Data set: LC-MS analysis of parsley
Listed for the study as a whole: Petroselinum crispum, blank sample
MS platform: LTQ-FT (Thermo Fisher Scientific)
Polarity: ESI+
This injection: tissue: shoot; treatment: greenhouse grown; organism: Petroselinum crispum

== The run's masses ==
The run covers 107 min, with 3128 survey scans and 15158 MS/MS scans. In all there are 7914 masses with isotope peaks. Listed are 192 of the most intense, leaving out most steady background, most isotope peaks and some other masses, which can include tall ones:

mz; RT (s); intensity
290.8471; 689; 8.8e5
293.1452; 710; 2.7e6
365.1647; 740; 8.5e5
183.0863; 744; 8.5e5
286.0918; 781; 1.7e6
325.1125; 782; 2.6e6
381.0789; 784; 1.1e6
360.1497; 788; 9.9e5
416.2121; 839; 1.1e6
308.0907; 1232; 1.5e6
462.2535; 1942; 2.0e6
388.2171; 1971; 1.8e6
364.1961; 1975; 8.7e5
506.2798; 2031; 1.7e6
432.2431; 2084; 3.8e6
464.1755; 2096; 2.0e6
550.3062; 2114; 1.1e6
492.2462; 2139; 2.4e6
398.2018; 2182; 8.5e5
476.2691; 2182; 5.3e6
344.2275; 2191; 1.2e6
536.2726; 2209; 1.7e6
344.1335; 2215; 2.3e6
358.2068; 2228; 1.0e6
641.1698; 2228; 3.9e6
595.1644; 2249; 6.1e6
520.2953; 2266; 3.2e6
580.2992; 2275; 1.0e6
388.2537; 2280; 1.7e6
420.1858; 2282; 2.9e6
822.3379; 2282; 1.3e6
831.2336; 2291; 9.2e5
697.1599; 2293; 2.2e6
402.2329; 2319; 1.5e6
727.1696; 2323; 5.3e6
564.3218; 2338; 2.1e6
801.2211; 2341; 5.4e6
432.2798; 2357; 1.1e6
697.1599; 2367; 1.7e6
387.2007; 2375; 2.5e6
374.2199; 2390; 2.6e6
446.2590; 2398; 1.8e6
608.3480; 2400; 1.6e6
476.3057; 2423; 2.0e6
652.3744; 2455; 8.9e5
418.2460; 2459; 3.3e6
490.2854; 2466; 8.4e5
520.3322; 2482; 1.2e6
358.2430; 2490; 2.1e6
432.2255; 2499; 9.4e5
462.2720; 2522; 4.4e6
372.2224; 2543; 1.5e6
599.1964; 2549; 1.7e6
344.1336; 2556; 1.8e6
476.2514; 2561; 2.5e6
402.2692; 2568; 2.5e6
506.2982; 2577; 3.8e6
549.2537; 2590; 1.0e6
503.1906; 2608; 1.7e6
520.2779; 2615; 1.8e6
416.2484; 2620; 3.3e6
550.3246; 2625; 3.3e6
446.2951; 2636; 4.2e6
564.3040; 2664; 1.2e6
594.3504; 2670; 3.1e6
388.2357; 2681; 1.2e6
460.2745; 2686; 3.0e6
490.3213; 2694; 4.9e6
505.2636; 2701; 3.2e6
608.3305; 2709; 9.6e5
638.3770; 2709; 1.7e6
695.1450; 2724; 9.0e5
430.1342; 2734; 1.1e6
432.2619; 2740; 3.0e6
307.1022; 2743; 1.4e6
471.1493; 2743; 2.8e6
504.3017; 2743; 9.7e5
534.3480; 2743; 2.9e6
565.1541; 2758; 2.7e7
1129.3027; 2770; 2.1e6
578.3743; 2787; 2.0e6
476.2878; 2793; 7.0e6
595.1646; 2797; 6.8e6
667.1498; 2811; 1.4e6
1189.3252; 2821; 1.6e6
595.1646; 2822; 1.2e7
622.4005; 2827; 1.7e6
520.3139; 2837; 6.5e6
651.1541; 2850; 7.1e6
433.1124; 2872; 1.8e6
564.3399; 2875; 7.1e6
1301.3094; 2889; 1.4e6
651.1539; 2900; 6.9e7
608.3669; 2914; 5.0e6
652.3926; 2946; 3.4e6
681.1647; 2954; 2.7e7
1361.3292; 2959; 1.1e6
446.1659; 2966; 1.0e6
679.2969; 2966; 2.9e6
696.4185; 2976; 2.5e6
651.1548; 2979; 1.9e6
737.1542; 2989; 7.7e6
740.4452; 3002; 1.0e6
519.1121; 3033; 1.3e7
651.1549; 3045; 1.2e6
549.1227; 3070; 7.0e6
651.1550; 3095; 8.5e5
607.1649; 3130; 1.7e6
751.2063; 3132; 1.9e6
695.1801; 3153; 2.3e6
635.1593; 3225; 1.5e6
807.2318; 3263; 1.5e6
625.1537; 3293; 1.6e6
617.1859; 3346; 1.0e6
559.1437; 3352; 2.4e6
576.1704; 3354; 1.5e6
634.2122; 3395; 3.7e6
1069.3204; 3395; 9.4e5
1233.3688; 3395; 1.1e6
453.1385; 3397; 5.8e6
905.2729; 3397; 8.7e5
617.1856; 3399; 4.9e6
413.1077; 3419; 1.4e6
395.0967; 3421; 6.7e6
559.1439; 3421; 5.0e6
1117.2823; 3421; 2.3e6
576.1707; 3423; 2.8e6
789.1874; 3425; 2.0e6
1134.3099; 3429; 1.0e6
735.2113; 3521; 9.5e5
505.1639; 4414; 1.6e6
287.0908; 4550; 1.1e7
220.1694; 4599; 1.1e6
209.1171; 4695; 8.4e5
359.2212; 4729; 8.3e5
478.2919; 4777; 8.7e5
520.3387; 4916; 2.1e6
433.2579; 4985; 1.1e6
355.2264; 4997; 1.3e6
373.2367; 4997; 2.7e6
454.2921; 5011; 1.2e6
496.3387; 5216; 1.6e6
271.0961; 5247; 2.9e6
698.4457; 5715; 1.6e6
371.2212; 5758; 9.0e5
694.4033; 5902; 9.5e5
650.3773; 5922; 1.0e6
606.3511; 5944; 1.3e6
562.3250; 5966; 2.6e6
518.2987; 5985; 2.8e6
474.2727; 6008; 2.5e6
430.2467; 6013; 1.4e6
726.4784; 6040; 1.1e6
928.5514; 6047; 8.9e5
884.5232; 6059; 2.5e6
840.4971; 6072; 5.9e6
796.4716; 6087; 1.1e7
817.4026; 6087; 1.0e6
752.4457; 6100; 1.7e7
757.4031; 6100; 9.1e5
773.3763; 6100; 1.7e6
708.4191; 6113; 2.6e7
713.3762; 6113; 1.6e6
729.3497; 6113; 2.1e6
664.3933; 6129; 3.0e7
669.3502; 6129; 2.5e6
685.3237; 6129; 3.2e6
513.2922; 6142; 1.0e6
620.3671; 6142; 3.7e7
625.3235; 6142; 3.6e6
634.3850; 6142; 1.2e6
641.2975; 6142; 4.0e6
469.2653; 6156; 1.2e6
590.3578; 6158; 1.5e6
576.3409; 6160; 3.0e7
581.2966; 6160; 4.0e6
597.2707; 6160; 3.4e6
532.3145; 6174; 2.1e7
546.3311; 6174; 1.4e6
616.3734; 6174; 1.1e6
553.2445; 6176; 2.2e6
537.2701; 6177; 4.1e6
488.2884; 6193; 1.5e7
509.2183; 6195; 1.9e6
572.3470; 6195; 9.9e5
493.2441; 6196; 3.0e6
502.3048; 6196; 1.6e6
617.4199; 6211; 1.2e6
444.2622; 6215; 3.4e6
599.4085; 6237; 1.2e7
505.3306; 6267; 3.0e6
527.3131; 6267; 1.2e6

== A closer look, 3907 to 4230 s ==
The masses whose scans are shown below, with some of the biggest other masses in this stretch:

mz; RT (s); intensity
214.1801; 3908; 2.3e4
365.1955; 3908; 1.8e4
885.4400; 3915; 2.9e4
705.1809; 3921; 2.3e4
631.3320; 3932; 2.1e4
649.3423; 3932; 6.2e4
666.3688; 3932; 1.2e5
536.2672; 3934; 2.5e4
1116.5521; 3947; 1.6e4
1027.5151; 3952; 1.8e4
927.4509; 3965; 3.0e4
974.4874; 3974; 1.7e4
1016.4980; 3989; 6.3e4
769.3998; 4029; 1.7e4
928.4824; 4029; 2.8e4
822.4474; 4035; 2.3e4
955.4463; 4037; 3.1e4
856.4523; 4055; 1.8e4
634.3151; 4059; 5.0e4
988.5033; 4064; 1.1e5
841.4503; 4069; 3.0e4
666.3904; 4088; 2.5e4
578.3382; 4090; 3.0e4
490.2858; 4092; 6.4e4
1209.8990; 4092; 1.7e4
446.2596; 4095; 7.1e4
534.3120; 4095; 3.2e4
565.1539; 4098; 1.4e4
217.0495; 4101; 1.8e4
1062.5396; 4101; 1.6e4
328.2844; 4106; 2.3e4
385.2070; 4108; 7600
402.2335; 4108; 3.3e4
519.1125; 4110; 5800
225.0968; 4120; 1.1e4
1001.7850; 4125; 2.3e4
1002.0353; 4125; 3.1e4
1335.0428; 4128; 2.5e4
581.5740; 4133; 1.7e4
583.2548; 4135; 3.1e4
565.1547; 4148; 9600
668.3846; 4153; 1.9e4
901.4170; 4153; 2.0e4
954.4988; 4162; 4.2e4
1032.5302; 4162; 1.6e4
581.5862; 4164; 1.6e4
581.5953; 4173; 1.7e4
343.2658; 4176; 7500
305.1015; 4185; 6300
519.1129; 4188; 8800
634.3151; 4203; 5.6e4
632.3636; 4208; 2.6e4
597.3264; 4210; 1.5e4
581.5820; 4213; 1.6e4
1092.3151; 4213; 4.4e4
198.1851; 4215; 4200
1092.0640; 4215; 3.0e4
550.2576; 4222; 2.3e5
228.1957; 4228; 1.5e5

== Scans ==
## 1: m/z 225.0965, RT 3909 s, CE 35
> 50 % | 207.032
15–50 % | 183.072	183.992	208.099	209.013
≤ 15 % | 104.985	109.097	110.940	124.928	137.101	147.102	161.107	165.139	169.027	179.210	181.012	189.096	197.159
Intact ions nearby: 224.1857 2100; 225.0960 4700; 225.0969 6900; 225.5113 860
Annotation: Formula: undetermined. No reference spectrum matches.

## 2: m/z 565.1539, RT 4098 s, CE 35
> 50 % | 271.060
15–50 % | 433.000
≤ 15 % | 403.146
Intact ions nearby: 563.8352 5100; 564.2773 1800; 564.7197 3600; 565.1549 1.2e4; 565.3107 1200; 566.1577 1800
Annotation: Best ion formula, uncertain: C26H29O14+. Confidence 0.52.
Assigned peaks: 271.060 = C15H11O5+
Ranked candidates for C26H28O14 [M+H]+: Apiin, O=c1cc(-c2ccc(O)cc2)oc2cc(OC3OC(CO)C(O)C(O)C3OC3OCC(O)(CO)C3O)cc(O)c12, p=26%; none of these, p=74%

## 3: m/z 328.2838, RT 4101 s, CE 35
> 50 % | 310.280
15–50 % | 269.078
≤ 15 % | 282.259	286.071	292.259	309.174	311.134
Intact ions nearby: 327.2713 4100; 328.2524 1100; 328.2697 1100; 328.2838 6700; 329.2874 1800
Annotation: Best ion formula, uncertain: C19H38NO3+. This scan alone may not settle the call. Much of the strong signal is not assigned to this ion.

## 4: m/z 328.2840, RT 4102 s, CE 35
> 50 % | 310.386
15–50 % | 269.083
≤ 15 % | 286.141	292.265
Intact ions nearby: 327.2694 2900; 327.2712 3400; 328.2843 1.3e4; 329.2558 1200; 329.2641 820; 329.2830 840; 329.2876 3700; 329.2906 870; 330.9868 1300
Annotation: Best ion formula, uncertain: C19H38NO3+. This scan alone may not settle the call. Much of the strong signal is not assigned to this ion.

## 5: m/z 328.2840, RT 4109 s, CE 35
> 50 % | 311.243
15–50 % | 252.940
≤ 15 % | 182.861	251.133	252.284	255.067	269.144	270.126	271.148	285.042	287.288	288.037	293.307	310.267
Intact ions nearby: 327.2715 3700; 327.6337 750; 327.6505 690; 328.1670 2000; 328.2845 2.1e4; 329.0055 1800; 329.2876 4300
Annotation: Best ion formula, uncertain: C19H38NO3+. This scan alone may not settle the call.

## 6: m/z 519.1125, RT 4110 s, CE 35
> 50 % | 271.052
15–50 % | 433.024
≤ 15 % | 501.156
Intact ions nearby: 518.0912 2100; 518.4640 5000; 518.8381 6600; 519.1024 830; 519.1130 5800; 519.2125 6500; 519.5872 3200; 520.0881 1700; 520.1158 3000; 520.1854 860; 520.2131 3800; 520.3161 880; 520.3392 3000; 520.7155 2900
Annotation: Tentative formulas, best first: C22H24NaO13+ 0.10. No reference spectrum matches. The spectrum may be mixed.

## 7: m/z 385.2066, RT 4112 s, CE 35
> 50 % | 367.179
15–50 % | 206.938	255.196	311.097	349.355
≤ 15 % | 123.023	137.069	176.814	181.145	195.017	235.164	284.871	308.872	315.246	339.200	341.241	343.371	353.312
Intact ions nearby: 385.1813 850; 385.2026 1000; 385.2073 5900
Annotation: Losses from the precursor: CH2O2 to 339.200. Formula: undetermined. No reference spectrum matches.

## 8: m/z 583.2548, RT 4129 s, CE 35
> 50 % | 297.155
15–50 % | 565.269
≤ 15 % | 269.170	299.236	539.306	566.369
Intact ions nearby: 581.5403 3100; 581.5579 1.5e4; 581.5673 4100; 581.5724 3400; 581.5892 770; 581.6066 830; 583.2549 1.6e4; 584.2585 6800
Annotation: Tentative formulas, best first: C33H35N4O6+ 0.09. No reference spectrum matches.

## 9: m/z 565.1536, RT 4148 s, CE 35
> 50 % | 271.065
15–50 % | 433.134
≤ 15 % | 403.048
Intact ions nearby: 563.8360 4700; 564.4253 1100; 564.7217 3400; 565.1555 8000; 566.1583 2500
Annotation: Best ion formula, uncertain: C26H29O14+. This scan alone may not settle the call. Confidence 0.81.
Assigned peaks: 433.134 = C18H25O12+; 271.065 = C8H15O10+

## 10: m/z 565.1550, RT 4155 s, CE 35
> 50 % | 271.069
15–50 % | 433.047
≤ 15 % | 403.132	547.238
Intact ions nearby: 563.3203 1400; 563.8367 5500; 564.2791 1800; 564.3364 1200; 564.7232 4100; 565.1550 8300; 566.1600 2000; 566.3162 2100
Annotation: Best ion formula, uncertain: C26H29O14+. This scan alone may not settle the call. Much of the strong signal is not assigned to this ion.

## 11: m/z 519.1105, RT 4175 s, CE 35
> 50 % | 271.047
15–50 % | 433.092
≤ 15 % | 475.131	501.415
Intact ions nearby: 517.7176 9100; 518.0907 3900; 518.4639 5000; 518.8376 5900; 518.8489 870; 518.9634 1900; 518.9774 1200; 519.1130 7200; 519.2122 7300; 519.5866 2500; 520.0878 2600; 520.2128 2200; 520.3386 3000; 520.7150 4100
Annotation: Tentative formulas, best first: C28H23O8S+ 0.10. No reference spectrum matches. The spectrum may be mixed.

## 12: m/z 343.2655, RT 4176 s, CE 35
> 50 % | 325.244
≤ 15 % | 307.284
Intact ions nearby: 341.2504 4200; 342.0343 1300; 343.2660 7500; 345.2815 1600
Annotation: Best ion formula, uncertain: C20H39O2S+. This scan alone may not settle the call. Much of the strong signal is not assigned to this ion.

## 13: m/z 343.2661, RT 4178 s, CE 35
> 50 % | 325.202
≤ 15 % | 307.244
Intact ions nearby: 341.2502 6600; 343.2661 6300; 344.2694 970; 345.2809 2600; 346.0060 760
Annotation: Best ion formula, uncertain: C20H39O2S+. This scan alone may not settle the call. Much of the strong signal is not assigned to this ion.

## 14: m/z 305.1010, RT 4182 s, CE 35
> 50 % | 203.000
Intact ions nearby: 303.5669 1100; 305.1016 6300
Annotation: Best ion formula, uncertain: C16H17O6+. This scan alone may not settle the call. Much of the strong signal is not assigned to this ion.

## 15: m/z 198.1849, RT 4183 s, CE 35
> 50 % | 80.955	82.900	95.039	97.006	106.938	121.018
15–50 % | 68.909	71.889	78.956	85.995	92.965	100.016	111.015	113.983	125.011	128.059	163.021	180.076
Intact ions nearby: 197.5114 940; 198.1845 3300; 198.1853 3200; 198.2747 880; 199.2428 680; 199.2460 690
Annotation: Best ion formula, uncertain: C12H24NO+. Much of the strong signal is not assigned to this ion. The spectrum may be mixed.

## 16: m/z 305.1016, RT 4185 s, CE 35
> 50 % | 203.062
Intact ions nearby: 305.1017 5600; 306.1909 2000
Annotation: Best ion formula, uncertain: C16H17O6+. This scan alone may not settle the call. Much of the strong signal is not assigned to this ion.

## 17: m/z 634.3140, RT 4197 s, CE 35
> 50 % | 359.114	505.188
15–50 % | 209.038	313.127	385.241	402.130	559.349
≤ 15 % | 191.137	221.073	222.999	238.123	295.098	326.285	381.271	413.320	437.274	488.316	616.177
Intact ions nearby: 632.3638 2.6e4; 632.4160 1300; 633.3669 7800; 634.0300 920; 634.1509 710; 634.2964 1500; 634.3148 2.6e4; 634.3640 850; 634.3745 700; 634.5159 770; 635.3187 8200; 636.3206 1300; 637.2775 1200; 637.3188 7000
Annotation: Tentative formulas, best first: C33H49NO9P+ 0.41. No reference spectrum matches.

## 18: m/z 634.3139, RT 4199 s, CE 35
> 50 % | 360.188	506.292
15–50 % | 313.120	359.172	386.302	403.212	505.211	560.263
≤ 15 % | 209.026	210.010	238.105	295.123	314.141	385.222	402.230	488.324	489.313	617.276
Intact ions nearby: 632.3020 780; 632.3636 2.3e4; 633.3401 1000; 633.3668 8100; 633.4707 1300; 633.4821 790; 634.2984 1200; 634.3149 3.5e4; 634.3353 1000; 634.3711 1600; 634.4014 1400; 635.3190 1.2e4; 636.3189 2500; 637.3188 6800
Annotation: Best formula C33H40FN7O5 as [M+H]+; not identified further.
Assigned peaks: 560.263 = C29H34N7O5+; 403.212 = C24H27N4O2+; 360.188 = C23H23FN3+; 295.123 = C21H15N2+

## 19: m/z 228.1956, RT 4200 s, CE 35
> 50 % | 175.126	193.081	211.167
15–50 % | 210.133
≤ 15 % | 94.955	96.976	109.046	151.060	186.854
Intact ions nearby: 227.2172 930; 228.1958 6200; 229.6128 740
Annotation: Best ion formula, uncertain: C13H26NO2+. Much of the strong signal is not assigned to this ion.

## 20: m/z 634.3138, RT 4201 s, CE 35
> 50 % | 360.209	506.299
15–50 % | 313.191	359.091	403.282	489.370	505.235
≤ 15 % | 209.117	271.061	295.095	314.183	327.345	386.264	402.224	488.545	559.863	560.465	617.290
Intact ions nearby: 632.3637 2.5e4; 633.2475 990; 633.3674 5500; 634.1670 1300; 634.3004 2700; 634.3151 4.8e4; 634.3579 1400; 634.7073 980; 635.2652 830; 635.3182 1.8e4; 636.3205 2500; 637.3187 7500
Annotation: Tentative formulas, best first: C35H44N3O8+ 0.08. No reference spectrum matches.

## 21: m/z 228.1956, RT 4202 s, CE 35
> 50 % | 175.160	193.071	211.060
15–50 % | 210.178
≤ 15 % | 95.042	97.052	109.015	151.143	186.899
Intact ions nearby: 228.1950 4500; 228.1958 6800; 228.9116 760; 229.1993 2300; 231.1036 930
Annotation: Best ion formula, uncertain: C13H26NO2+. This scan alone may not settle the call. Much of the strong signal is not assigned to this ion.

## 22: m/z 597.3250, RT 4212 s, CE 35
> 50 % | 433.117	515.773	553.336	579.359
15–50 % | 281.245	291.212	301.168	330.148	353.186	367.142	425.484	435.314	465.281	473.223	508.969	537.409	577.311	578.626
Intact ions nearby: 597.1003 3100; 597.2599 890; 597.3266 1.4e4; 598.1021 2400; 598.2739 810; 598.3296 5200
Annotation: Losses from the precursor: CO2 to 553.336, C5H8O4 to 465.281. Formula: undetermined. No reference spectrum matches.

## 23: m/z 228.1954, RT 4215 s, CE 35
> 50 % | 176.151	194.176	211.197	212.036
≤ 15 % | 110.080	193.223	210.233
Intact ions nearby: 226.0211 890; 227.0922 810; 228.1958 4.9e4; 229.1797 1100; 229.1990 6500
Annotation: Best ion formula, uncertain: C13H26NO2+. Much of the strong signal is not assigned to this ion.

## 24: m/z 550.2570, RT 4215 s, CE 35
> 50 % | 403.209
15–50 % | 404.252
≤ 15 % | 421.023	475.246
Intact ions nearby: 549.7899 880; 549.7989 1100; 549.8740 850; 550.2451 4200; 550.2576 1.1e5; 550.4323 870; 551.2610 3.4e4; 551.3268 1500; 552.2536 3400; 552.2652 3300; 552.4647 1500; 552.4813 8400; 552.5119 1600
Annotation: Tentative formulas, best first: C27H40N3O7S+ 0.12. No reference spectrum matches.

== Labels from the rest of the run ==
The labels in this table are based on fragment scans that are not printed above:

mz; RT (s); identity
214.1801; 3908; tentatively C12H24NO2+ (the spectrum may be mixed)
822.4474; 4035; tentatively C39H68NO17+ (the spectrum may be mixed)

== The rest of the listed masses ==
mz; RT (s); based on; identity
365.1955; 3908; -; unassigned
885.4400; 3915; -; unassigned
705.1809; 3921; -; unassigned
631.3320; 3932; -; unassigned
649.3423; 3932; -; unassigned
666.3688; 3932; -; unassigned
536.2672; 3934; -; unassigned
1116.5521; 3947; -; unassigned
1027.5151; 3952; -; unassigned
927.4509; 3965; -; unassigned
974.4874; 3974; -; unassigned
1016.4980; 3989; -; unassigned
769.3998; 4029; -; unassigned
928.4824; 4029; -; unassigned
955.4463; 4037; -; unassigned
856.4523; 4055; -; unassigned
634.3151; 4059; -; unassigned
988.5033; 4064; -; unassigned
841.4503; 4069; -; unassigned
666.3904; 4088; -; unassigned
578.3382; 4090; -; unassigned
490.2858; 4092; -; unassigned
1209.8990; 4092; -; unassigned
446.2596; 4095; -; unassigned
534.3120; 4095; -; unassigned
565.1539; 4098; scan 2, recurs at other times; tentatively C26H29O14+ (perhaps background, or a peak's tail)
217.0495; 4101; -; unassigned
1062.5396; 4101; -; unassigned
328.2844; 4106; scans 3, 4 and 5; tentatively C19H38NO3+ (the spectrum may be mixed)
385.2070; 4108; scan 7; unassigned
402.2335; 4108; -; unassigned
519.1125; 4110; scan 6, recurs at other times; unassigned (perhaps background, or a peak's tail)
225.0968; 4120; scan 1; unassigned
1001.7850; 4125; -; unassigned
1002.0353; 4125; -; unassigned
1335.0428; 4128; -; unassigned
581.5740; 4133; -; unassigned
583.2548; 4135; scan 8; unassigned
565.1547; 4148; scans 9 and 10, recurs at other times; tentatively C26H29O14+ (perhaps background, or a peak's tail)
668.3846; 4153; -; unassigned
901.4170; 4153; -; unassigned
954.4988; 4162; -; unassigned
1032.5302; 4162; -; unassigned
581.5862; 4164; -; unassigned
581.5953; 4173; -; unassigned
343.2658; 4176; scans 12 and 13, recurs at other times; tentatively C20H39O2S+ (the spectrum may be mixed) (perhaps background, or a peak's tail)
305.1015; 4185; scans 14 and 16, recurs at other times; tentatively C16H17O6+ (the spectrum may be mixed) (perhaps background, or a peak's tail)
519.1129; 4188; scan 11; unassigned
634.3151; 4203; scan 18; probably C33H40FN7O5 [M+H]+
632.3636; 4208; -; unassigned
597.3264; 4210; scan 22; unassigned
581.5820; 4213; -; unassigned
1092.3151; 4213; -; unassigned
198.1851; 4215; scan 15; tentatively C12H24NO+ (the spectrum may be mixed)
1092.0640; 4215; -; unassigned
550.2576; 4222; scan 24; unassigned
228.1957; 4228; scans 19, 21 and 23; tentatively C13H26NO2+ (the spectrum may be mixed)